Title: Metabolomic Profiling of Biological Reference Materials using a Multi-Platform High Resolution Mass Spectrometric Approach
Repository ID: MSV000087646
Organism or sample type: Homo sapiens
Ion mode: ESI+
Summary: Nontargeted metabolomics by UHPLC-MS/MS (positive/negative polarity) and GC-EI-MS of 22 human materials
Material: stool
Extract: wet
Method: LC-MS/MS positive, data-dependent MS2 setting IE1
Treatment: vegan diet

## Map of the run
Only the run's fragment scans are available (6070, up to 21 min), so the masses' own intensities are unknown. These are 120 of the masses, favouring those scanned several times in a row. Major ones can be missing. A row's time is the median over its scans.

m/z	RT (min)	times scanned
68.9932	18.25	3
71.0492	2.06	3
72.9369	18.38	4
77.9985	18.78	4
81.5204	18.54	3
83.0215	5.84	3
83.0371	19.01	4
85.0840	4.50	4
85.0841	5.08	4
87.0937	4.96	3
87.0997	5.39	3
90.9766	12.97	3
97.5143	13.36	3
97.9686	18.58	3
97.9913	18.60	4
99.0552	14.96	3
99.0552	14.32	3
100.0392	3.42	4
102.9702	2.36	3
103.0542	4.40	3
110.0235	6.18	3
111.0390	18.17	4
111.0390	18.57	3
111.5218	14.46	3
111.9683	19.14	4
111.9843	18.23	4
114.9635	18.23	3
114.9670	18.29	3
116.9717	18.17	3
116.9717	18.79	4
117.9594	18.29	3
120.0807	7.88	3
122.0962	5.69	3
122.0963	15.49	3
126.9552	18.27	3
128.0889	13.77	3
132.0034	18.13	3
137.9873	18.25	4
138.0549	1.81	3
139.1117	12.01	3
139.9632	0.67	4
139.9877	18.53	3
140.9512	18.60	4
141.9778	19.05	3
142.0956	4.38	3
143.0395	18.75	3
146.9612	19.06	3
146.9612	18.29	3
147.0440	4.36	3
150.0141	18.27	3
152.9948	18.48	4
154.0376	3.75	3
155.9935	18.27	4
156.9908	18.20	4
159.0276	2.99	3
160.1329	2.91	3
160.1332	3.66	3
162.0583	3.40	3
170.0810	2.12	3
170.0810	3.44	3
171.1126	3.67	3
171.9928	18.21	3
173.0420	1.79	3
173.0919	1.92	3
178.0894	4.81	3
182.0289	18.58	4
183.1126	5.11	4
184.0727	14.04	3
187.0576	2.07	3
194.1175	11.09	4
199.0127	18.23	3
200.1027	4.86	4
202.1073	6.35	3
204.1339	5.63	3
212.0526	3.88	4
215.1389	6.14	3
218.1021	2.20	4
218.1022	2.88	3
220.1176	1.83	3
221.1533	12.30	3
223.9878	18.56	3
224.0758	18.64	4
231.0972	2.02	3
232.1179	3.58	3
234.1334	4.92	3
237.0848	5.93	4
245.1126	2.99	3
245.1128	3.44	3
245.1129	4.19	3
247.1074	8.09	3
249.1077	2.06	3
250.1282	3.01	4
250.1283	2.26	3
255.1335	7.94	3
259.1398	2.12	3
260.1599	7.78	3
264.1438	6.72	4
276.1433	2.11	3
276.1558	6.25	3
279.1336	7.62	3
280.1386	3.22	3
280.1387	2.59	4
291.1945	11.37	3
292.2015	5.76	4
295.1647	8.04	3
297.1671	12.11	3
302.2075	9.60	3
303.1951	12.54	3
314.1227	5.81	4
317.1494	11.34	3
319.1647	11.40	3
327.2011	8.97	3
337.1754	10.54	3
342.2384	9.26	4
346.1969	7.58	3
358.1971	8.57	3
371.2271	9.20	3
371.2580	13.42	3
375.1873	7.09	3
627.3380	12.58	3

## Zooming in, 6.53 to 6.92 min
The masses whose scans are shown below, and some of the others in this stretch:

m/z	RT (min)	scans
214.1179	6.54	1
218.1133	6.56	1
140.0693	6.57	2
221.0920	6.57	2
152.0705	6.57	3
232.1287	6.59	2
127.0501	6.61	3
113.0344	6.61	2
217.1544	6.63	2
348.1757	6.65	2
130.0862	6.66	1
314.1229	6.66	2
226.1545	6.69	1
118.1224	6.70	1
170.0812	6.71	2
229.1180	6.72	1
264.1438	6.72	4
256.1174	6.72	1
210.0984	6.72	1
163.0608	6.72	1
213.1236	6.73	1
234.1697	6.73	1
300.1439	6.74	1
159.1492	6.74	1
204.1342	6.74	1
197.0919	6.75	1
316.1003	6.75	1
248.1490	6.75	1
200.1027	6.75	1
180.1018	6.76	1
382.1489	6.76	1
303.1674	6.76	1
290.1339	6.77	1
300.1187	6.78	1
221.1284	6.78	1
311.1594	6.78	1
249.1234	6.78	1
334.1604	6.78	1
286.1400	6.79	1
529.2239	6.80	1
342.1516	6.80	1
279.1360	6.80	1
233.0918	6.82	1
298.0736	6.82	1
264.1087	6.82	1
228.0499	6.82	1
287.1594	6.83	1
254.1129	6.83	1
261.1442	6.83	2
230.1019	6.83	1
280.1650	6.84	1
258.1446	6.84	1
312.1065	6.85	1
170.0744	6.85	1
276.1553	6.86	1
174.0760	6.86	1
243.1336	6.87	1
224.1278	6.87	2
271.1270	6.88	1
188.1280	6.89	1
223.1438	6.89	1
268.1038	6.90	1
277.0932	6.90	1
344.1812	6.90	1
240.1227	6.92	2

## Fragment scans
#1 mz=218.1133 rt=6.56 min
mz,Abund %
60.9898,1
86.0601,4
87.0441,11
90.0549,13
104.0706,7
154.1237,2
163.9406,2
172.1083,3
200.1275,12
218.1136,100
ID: Likely formula C8H15N3O4 ([M+H]+, ion C8H16N3O4+). Estimated probability 0.74.
Peaks:
- 86.0601 = C4H8NO+
- 87.0441 = C4H7O2+
- 90.0549 = C3H8NO2+
- 104.0706 = C4H10NO2+
- 172.1083 = C7H14N3O2+
- 218.1136 = C8H16N3O4+ precursor

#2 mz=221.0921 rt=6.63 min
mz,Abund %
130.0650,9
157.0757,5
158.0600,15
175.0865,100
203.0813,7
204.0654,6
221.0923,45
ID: Likely formula C11H12N2O3 ([M+H]+, ion C11H13N2O3+). Estimated probability 0.96.
Peaks:
- 130.0650 = C9H8N+
- 157.0757 = C10H9N2+
- 158.0600 = C10H8NO+
- 175.0865 = C10H11N2O+
- 203.0813 = C11H11N2O2+
- 204.0654 = C11H10NO3+
- 221.0923 = C11H13N2O3+ precursor
Ranked candidates for C11H12N2O3 [M+H]+:
- Oxindolylalanine, NC(CC1C(=O)Nc2ccccc21)C(=O)O: 0.59
- O=C(O)C1CC2c3ccccc3NOC2N1: 0.04
- 2-(3-amino-2-oxo-3,4-dihydro-1H-quinolin-4-yl)acetic acid, NC1C(=O)Nc2ccccc2C1CC(=O)O: 0.04
- O=C(O)C1CC2(O)c3ccccc3NC2N1: 0.03
- something else: 0.30

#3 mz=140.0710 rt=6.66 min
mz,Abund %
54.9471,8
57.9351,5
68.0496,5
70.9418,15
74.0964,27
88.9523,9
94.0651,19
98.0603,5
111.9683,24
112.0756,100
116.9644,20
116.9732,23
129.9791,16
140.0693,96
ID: The ion is C7H10NO2+.

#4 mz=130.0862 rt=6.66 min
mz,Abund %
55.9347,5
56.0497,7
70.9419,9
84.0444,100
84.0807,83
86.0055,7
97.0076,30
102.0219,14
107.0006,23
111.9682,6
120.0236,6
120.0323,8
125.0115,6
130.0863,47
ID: The ion is C6H12NO2+. May be an in-source fragment. Estimated probability 1.00.
Peaks:
- 56.0497 = C3H6N+
- 84.0444 = C4H6NO+
- 84.0807 = C5H10N+
- 130.0863 = C6H12NO2+ precursor

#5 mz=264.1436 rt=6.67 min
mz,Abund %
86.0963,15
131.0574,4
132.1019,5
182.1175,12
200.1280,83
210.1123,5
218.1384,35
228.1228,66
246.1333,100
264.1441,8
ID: Level 3: related to the [M+H]+ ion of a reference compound, CC(C)CC(NC(C=O)C(O)C(O)C(O)CO)C(=O)O, with -CH2O (-30.0106 Da). That gives C11H21NO6 ([M+H]+). The scaffold is a hypothesis.
Peaks:
- 86.0963 = C5H12N+
- 132.1019 = C6H14NO2+
- 182.1175 = C10H16NO2+
- 200.1280 = C10H18NO3+
- 210.1123 = C11H16NO3+
- 218.1384 = C10H20NO4+
- 228.1228 = C11H18NO4+
- 246.1333 = C11H20NO5+
- 264.1441 = C11H22NO6+ precursor

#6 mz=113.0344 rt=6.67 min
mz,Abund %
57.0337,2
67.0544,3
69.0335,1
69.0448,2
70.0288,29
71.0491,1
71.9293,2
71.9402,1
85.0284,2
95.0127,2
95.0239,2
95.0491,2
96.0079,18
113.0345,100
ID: Neutral formula C4H4N2O2 ([M+H]+); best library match Uracil, SMILES O=c1cc[nH]c(=O)[nH]1. Isomers are not excluded.
Peaks:
- 69.0448 = C3H5N2+
- 70.0288 = C3H4NO+
- 95.0239 = C4H3N2O+
- 96.0079 = C4H2NO2+
- 113.0345 = C4H5N2O2+ precursor

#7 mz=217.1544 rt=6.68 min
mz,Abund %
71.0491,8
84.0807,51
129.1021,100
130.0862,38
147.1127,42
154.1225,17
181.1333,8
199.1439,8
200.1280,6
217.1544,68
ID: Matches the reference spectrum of Lys-C4:0. Formula C10H20N2O3, ion [M+H]+, structure CCCC(=O)NC(CCCCN)C(=O)O. The isomer C4:0 N-Acyl Lysine (CCCC(=O)NCCCCC(N)C(=O)O) fits about as well.
Peaks:
- 71.0491 = C4H7O+
- 84.0807 = C5H10N+
- 129.1021 = C6H13N2O+
- 130.0862 = C6H12NO2+
- 147.1127 = C6H15N2O2+
- 154.1225 = C9H16NO+
- 181.1333 = C10H17N2O+
- 199.1439 = C10H19N2O2+
- 200.1280 = C10H18NO3+
- 217.1544 = C10H21N2O3+ precursor

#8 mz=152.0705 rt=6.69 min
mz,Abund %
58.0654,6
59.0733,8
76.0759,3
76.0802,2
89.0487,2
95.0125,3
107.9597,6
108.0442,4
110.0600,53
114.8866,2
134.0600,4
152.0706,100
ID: The ion is C8H10NO2+. Estimated probability 1.00.
Peaks:
- 95.0125 = C5H3O2+
- 108.0442 = C6H6NO+
- 110.0600 = C6H8NO+
- 134.0600 = C8H8NO+
- 152.0706 = C8H10NO2+ precursor

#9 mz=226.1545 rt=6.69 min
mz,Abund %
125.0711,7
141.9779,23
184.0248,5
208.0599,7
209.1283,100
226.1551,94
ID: Likely formula C11H19N3O2 ([M+H]+, ion C11H20N3O2+). Estimated probability 0.71.
Peaks:
- 125.0711 = C6H9N2O+
- 209.1283 = C11H17N2O2+
- 226.1551 = C11H20N3O2+ precursor

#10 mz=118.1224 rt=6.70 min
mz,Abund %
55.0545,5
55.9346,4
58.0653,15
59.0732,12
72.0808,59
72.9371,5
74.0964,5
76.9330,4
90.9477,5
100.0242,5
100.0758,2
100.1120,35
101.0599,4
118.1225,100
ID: The ion is C6H16NO+. Estimated probability 1.00.
Peaks:
- 55.0545 = C4H7+
- 58.0653 = C3H8N+
- 72.0808 = C4H10N+
- 74.0964 = C4H12N+
- 100.1120 = C6H14N+
- 118.1225 = C6H16NO+ precursor
Ranked candidates for C6H15NO [M+H]+:
- N,N-Diethylethanolamine, CCN(CC)CCO: 0.27
- something else: 0.73

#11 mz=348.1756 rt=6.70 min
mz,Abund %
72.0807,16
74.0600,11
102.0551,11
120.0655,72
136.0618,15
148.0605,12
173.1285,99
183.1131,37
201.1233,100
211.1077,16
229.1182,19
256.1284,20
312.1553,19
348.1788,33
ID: Likely formula C14H25N3O7 ([M+H]+, ion C14H26N3O7+). Estimated probability 0.95.
Peaks:
- 72.0807 = C4H10N+
- 74.0600 = C3H8NO+
- 102.0551 = C4H8NO2+
- 120.0655 = C4H10NO3+
- 148.0605 = C5H10NO4+
- 173.1285 = C8H17N2O2+
- 183.1131 = C9H15N2O2+
- 201.1233 = C9H17N2O3+
- 211.1077 = C10H15N2O3+
- 229.1182 = C10H17N2O4+
- 256.1284 = C11H18N3O4+
- 312.1553 = C14H22N3O5+
- 348.1788 = C14H26N3O7+ precursor
Ranked candidates for C14H25N3O7 [M+H]+:
- Thr-Val-Glu, CC(C)C(NC(=O)C(N)C(C)O)C(=O)NC(CCC(=O)O)C(=O)O: 0.53
- something else: 0.47

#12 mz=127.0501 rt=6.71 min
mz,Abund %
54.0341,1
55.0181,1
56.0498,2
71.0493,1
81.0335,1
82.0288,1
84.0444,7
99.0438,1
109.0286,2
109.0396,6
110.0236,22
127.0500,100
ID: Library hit: Thymine; C5H6N2O2; [M+H]+; Cc1cnc(O)nc1O. Stereochemistry is not determined.
Peaks:
- 54.0341 = C3H4N+
- 56.0498 = C3H6N+
- 82.0288 = C4H4NO+
- 84.0444 = C4H6NO+
- 109.0396 = C5H5N2O+
- 110.0236 = C5H4NO2+
- 127.0500 = C5H7N2O2+ precursor

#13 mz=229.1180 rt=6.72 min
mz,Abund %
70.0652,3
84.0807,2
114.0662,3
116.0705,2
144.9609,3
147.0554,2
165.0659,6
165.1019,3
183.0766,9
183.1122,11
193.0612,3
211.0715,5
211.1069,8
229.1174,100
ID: The ion is C10H17N2O4+. Estimated probability 0.99.
Peaks:
- 70.0652 = C4H8N+
- 84.0807 = C5H10N+
- 116.0705 = C5H10NO2+
- 147.0554 = C8H7N2O+
- 165.0659 = C8H9N2O2+
- 165.1019 = C9H13N2O+
- 183.0766 = C8H11N2O3+
- 183.1122 = C9H15N2O2+
- 211.1069 = C10H15N2O3+
- 229.1174 = C10H17N2O4+ precursor

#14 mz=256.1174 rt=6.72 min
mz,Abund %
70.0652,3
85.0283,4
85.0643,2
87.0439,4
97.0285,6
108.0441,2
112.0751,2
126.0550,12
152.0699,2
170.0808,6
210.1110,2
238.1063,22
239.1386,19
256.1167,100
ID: The ion is C12H18NO5+.

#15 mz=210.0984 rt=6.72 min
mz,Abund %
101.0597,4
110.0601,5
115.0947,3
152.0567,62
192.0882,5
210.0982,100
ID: Likely formula C8H11N5O2 ([M+H]+, ion C8H12N5O2+). Estimated probability 0.97.
Peaks:
- 101.0597 = C5H9O2+
- 110.0601 = C6H8NO+
- 152.0567 = C5H6N5O+
- 192.0882 = C8H10N5O+
- 210.0982 = C8H12N5O2+ precursor

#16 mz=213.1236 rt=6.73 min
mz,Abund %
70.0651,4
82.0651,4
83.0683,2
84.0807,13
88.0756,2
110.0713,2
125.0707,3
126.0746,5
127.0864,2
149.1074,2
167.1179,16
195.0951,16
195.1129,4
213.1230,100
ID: Ion formula probably C10H17N2O3+. Estimated probability 0.84.
Peaks:
- 70.0651 = C4H8N+
- 82.0651 = C5H8N+
- 84.0807 = C5H10N+
- 88.0756 = C4H10NO+
- 125.0707 = C6H9N2O+
- 127.0864 = C6H11N2O+
- 149.1074 = C9H13N2+
- 167.1179 = C9H15N2O+
- 195.1129 = C10H15N2O2+
- 213.1230 = C10H17N2O3+ precursor

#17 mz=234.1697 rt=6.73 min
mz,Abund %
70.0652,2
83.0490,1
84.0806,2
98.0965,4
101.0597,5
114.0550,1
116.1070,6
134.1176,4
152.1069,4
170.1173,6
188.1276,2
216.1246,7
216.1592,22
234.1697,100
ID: Likely formula C11H23NO4 ([M+H]+, ion C11H24NO4+). Estimated probability 0.93.
Peaks:
- 70.0652 = C4H8N+
- 83.0490 = C5H7O+
- 84.0806 = C5H10N+
- 98.0965 = C6H12N+
- 101.0597 = C5H9O2+
- 114.0550 = C5H8NO2+
- 116.1070 = C6H14NO+
- 134.1176 = C6H16NO2+
- 152.1069 = C9H14NO+
- 170.1173 = C9H16NO2+
- 188.1276 = C9H18NO3+
- 216.1592 = C11H22NO3+
- 234.1697 = C11H24NO4+ precursor
Ranked candidates for C11H23NO4 [M+H]+:
- CC(O)CN(CCCCC(=O)O)CC(C)O (in silico): 0.11
- something else: 0.89

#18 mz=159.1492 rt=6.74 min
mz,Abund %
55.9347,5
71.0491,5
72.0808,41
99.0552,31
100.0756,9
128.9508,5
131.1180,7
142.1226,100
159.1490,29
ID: Likely formula C8H18N2O ([M+H]+, ion C8H19N2O+). Estimated probability 0.95.
Peaks:
- 71.0491 = C4H7O+
- 72.0808 = C4H10N+
- 100.0756 = C5H10NO+
- 131.1180 = C6H15N2O+
- 142.1226 = C8H16NO+
- 159.1490 = C8H19N2O+ precursor

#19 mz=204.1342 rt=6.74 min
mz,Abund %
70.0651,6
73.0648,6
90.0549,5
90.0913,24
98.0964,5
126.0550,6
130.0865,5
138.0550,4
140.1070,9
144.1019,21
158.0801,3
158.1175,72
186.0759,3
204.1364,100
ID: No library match. Formula candidates: C8H18N3O3+, score 0.71. If C8H18N3O3+: assigned ions: 144.1019 C7H14NO2+, 130.0865 C6H12NO2+, 126.0550 C6H8NO2+, 98.0964 C6H12N+, 90.0913 C4H12NO+, 90.0549 C3H8NO2+, 73.0648 C4H9O+, 70.0651 C4H8N+.

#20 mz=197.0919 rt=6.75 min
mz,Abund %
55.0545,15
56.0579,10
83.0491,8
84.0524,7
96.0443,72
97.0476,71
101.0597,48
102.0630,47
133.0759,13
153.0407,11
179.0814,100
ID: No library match. No confident formula. Mass differences fit H2O to 179.0814, CH2O2 + H2O to 133.0759. Low-mass fragments fit 133.0759 C8H9N2+, 101.0597 C5H9O2+, 96.0443 C5H6NO+, 83.0491 C5H7O+, 55.0545 C4H7+.

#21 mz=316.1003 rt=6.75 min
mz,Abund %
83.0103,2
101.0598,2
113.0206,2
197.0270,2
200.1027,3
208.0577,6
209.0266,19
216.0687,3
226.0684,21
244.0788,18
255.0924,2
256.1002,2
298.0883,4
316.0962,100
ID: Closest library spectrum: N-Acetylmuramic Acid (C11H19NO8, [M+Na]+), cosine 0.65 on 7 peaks; too weak to name it. Formula candidates: C11H19NNaO8+, score 0.77; C17H18NO3S+, score 0.23. If right, neutral C11H19NO8, [M+Na]+. If C11H19NNaO8+: fragment formulas: 244.0788 C8H15NNaO6+, 226.0684 C8H13NNaO5+, 209.0266 C4H10NaO8+, 208.0577 C8H11NNaO4+, 113.0206 C3H6NaO3+, 101.0598 C5H9O2+, 83.0103 C2H4NaO2+. Mass differences fit C8H13NO5 to 113.0206.

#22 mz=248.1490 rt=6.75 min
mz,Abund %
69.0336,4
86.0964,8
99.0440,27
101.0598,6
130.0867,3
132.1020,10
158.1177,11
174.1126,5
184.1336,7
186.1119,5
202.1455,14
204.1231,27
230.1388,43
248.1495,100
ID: Likely formula C11H21NO5 ([M+H]+, ion C11H22NO5+). Estimated probability 0.94.
Peaks:
- 69.0336 = C4H5O+
- 86.0964 = C5H12N+
- 99.0440 = C5H7O2+
- 101.0598 = C5H9O2+
- 130.0867 = C6H12NO2+
- 132.1020 = C6H14NO2+
- 158.1177 = C8H16NO2+
- 174.1126 = C8H16NO3+
- 184.1336 = C10H18NO2+
- 186.1119 = C9H16NO3+
- 204.1231 = C9H18NO4+
- 230.1388 = C11H20NO4+
- 248.1495 = C11H22NO5+ precursor

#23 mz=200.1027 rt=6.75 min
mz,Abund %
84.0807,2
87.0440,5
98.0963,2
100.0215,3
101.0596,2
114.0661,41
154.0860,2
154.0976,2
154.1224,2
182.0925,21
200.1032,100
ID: Likely formula C8H13N3O3 ([M+H]+, ion C8H14N3O3+). Estimated probability 0.90.
Peaks:
- 84.0807 = C5H10N+
- 87.0440 = C4H7O2+
- 98.0963 = C6H12N+
- 101.0596 = C5H9O2+
- 114.0661 = C4H8N3O+
- 154.0976 = C7H12N3O+
- 182.0925 = C8H12N3O2+
- 200.1032 = C8H14N3O3+ precursor
Ranked candidates for C8H13N3O3 [M+H]+:
- 4-(2-imino-3-methyl-5-oxoimidazolidin-1-yl)butanoic acid, CN1CC(=O)N(CCCC(=O)O)C1=N: 0.41
- CN1CC(=O)NC1=NCCCC(=O)O (in silico): 0.05
- something else: 0.54

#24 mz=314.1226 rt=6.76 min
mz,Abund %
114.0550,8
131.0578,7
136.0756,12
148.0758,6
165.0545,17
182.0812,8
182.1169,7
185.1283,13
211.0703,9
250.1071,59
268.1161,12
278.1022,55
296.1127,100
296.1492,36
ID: Likely formula C14H19NO7 ([M+H]+, ion C14H20NO7+). Estimated probability 0.95. Likely class: Carboxylic acids and derivatives.
Peaks:
- 114.0550 = C5H8NO2+
- 136.0756 = C8H10NO+
- 148.0758 = C9H10NO+
- 165.0545 = C9H9O3+
- 182.0812 = C9H12NO3+
- 182.1169 = C10H16NO2+
- 250.1071 = C13H16NO4+
- 278.1022 = C14H16NO5+
- 296.1127 = C14H18NO6+
Ranked candidates for C14H19NO7 [M+H]+:
- O=C(O)C(Cc1ccc(O)cc1)NCC1(O)OCC(O)C1O (in silico): 0.10
- O=C(O)C(Cc1ccc(O)cc1)NCC(=O)C(O)C(O)CO (in silico): 0.07
- something else: 0.83

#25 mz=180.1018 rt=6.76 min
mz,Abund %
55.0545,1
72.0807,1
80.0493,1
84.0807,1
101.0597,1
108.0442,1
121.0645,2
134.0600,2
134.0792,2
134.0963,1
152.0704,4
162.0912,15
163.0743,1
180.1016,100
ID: Likely formula C10H13NO2 ([M+H]+, ion C10H14NO2+). Estimated probability 0.85.
Peaks:
- 55.0545 = C4H7+
- 72.0807 = C4H10N+
- 80.0493 = C5H6N+
- 84.0807 = C5H10N+
- 101.0597 = C5H9O2+
- 108.0442 = C6H6NO+
- 121.0645 = C8H9O+
- 134.0600 = C8H8NO+
- 134.0963 = C9H12N+
- 152.0704 = C8H10NO2+
- 162.0912 = C10H12NO+
- 180.1016 = C10H14NO2+ precursor

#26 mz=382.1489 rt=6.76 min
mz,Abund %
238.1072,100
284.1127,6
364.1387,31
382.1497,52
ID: The ion is C18H24NO8+. Estimated probability 0.98.
Peaks:
- 238.1072 = C12H16NO4+
- 284.1127 = C13H18NO6+
- 364.1387 = C18H22NO7+
- 382.1497 = C18H24NO8+ precursor

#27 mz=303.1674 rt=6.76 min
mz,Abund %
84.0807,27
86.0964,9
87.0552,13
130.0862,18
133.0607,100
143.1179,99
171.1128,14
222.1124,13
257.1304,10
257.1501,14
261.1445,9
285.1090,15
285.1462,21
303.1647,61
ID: Likely formula C12H22N4O5 ([M+H]+, ion C12H23N4O5+). Estimated probability 0.95.
Peaks:
- 84.0807 = C5H10N+
- 86.0964 = C5H12N+
- 87.0552 = C3H7N2O+
- 130.0862 = C6H12NO2+
- 133.0607 = C4H9N2O3+
- 143.1179 = C7H15N2O+
- 171.1128 = C8H15N2O2+
- 261.1445 = C11H21N2O5+
- 303.1647 = C12H23N4O5+ precursor

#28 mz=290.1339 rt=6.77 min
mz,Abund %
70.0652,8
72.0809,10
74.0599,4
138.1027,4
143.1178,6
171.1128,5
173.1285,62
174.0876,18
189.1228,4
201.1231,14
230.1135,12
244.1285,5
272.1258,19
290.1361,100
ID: Ion formula probably C11H20N3O6+. Estimated probability 0.60.
Peaks:
- 70.0652 = C4H8N+
- 72.0809 = C4H10N+
- 74.0599 = C3H8NO+
- 138.1027 = C7H12N3+
- 143.1178 = C7H15N2O+
- 171.1128 = C8H15N2O2+
- 173.1285 = C8H17N2O2+
- 174.0876 = C6H12N3O3+
- 189.1228 = C8H17N2O3+
- 201.1231 = C9H17N2O3+
- 230.1135 = C9H16N3O4+
- 244.1285 = C10H18N3O4+
- 290.1361 = C11H20N3O6+ precursor

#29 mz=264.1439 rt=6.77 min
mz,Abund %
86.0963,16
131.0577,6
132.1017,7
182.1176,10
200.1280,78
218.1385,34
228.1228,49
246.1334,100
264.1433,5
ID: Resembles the [M+H]+ spectrum of a known compound (CC(C)CC(NC(C=O)C(O)C(O)C(O)CO)C(=O)O, m/z 294.1547); the precursor differs by -CH2O. That gives C11H21NO6 ([M+H]+). The formula is firmer than the structure.
Peaks:
- 86.0963 = C5H12N+
- 132.1017 = C6H14NO2+
- 182.1176 = C10H16NO2+
- 200.1280 = C10H18NO3+
- 218.1385 = C10H20NO4+
- 228.1228 = C11H18NO4+
- 246.1334 = C11H20NO5+
- 264.1433 = C11H22NO6+ precursor

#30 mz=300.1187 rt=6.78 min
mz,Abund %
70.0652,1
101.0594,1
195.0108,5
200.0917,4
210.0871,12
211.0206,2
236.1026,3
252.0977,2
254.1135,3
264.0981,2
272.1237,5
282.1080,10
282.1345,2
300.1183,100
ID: Likely formula C12H17N3O6 ([M+H]+, ion C12H18N3O6+). Estimated probability 0.76.
Peaks:
- 70.0652 = C4H8N+
- 101.0594 = C5H9O2+
- 200.0917 = C9H14NO4+
- 210.0871 = C9H12N3O3+
- 236.1026 = C11H14N3O3+
- 252.0977 = C11H14N3O4+
- 254.1135 = C11H16N3O4+
- 264.0981 = C12H14N3O4+
- 272.1237 = C11H18N3O5+
- 282.1080 = C12H16N3O5+
- 300.1183 = C12H18N3O6+ precursor

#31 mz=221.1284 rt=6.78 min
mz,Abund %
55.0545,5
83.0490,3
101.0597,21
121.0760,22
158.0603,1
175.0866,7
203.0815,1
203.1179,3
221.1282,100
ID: The ion is C12H17N2O2+. Estimated probability 0.99.
Peaks:
- 55.0545 = C4H7+
- 83.0490 = C5H7O+
- 101.0597 = C5H9O2+
- 121.0760 = C7H9N2+
- 158.0603 = C10H8NO+
- 175.0866 = C10H11N2O+
- 203.1179 = C12H15N2O+
- 221.1282 = C12H17N2O2+ precursor

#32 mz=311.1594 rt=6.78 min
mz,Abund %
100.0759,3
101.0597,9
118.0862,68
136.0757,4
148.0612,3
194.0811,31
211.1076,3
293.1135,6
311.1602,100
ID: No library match. Formula candidates: C15H23N2O5+, score 0.78. If right, neutral C15H22N2O5, [M+H]+. If C15H23N2O5+: assigned product ions: 211.1076 C10H15N2O3+, 194.0811 C10H12NO3+, 148.0612 C5H10NO4+, 136.0757 C8H10NO+, 118.0862 C5H12NO2+, 101.0597 C5H9O2+, 100.0759 C5H10NO+.

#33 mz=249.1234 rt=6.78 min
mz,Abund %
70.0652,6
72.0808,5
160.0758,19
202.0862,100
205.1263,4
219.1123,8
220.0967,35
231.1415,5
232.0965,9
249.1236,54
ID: Likely formula C13H16N2O3 ([M+H]+, ion C13H17N2O3+). Estimated probability 0.71.
Peaks:
- 70.0652 = C4H8N+
- 72.0808 = C4H10N+
- 160.0758 = C10H10NO+
- 202.0862 = C12H12NO2+
- 219.1123 = C12H15N2O2+
- 220.0967 = C12H14NO3+
- 232.0965 = C13H14NO3+
- 249.1236 = C13H17N2O3+ precursor

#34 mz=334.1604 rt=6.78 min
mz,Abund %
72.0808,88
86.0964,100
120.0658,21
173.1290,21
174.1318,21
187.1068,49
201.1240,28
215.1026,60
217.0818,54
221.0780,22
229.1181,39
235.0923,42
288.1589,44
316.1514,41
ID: Likely formula C13H23N3O7 ([M+H]+, ion C13H24N3O7+). Estimated probability 0.99.
Peaks:
- 72.0808 = C4H10N+
- 86.0964 = C5H12N+
- 120.0658 = C4H10NO3+
- 173.1290 = C8H17N2O2+
- 187.1068 = C8H15N2O3+
- 201.1240 = C9H17N2O3+
- 215.1026 = C9H15N2O4+
- 217.0818 = C8H13N2O5+
- 229.1181 = C10H17N2O4+
- 235.0923 = C8H15N2O6+
- 316.1514 = C13H22N3O6+
Ranked candidates for C13H23N3O7 [M+H]+:
- Val-Asp-Thr, CC(C)C(N)C(=O)NC(CC(=O)O)C(=O)NC(C(=O)O)C(C)O: 0.19
- something else: 0.81

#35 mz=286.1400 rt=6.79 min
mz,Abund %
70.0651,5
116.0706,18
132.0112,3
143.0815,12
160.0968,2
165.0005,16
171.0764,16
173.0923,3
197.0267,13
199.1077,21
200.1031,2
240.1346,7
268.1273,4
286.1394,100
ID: Likely formula C12H19N3O5 ([M+H]+, ion C12H20N3O5+). Estimated probability 0.84.
Peaks:
- 70.0651 = C4H8N+
- 116.0706 = C5H10NO2+
- 143.0815 = C6H11N2O2+
- 160.0968 = C7H14NO3+
- 171.0764 = C7H11N2O3+
- 173.0923 = C7H13N2O3+
- 199.1077 = C9H15N2O3+
- 200.1031 = C8H14N3O3+
- 240.1346 = C11H18N3O3+
- 286.1394 = C12H20N3O5+ precursor

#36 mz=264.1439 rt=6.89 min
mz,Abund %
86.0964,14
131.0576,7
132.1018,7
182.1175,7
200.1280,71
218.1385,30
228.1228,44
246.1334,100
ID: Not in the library, but it fragments like a known compound (CC(C)CC(NC(C=O)C(O)C(O)C(O)CO)C(=O)O) offset by -30.0106 = -CH2O. So [M+H]+ of C11H21NO6. The link is tentative.
Peaks:
- 86.0964 = C5H12N+
- 132.1018 = C6H14NO2+
- 182.1175 = C10H16NO2+
- 200.1280 = C10H18NO3+
- 218.1385 = C10H20NO4+
- 228.1228 = C11H18NO4+
- 246.1334 = C11H20NO5+

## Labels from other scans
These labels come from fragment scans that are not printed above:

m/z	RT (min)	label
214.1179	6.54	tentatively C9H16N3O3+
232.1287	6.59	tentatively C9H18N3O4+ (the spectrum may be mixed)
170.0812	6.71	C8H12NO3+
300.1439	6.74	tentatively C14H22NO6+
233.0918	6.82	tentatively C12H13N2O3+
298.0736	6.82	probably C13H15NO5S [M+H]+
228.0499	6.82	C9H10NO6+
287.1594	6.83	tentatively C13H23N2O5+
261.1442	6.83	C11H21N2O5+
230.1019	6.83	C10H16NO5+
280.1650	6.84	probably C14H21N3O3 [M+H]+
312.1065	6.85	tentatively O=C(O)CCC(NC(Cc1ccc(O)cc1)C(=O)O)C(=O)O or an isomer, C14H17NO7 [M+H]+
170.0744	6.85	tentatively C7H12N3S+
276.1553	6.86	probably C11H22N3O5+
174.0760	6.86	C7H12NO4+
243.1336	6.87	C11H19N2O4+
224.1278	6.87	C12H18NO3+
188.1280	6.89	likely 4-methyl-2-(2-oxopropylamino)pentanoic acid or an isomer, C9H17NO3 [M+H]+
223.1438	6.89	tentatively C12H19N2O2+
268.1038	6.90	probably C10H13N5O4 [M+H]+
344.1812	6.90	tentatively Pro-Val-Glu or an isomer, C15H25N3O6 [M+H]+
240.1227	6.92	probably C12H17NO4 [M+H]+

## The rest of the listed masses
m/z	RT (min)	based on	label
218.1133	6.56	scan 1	probably C8H15N3O4 [M+H]+
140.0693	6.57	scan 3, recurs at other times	probably C7H10NO2+ (perhaps background, or a peak's tail)
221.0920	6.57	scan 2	probably C11H12N2O3 [M+H]+
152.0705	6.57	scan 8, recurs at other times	C8H10NO2+ (perhaps background, or a peak's tail)
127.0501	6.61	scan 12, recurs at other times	putatively Thymine, C5H6N2O2 [M+H]+ (perhaps background, or a peak's tail)
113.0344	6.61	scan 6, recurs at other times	putatively Uracil, C4H4N2O2 [M+H]+ (perhaps background, or a peak's tail)
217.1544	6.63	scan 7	putatively Lys-C4:0 or an isomer, C10H20N2O3 [M+H]+
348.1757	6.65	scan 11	probably C14H25N3O7 [M+H]+
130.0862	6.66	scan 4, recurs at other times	C6H12NO2+ (perhaps background, or a peak's tail)
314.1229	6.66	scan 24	probably C14H19NO7 [M+H]+
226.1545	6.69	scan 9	probably C11H19N3O2 [M+H]+
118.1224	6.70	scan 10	C6H16NO+
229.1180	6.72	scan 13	C10H17N2O4+
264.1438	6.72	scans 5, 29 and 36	probably C11H21NO6 [M+H]+
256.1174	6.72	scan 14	probably C12H18NO5+
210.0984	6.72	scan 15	probably C8H11N5O2 [M+H]+
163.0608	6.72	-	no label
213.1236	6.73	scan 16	tentatively C10H17N2O3+
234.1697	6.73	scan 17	probably C11H23NO4 [M+H]+
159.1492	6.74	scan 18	probably C8H18N2O [M+H]+
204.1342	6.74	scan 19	no label
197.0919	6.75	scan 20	no label
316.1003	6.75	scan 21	no label
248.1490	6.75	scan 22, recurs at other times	probably C11H21NO5 [M+H]+ (perhaps background, or a peak's tail)
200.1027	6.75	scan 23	probably C8H13N3O3 [M+H]+
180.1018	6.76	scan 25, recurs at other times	probably C10H13NO2 [M+H]+ (perhaps background, or a peak's tail)
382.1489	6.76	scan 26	C18H24NO8+
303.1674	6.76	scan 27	probably C12H22N4O5 [M+H]+
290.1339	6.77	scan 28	tentatively C11H20N3O6+
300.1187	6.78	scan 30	probably C12H17N3O6 [M+H]+
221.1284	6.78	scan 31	C12H17N2O2+
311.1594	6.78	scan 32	no label
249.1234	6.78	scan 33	probably C13H16N2O3 [M+H]+
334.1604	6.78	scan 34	probably C13H23N3O7 [M+H]+
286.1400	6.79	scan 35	probably C12H19N3O5 [M+H]+
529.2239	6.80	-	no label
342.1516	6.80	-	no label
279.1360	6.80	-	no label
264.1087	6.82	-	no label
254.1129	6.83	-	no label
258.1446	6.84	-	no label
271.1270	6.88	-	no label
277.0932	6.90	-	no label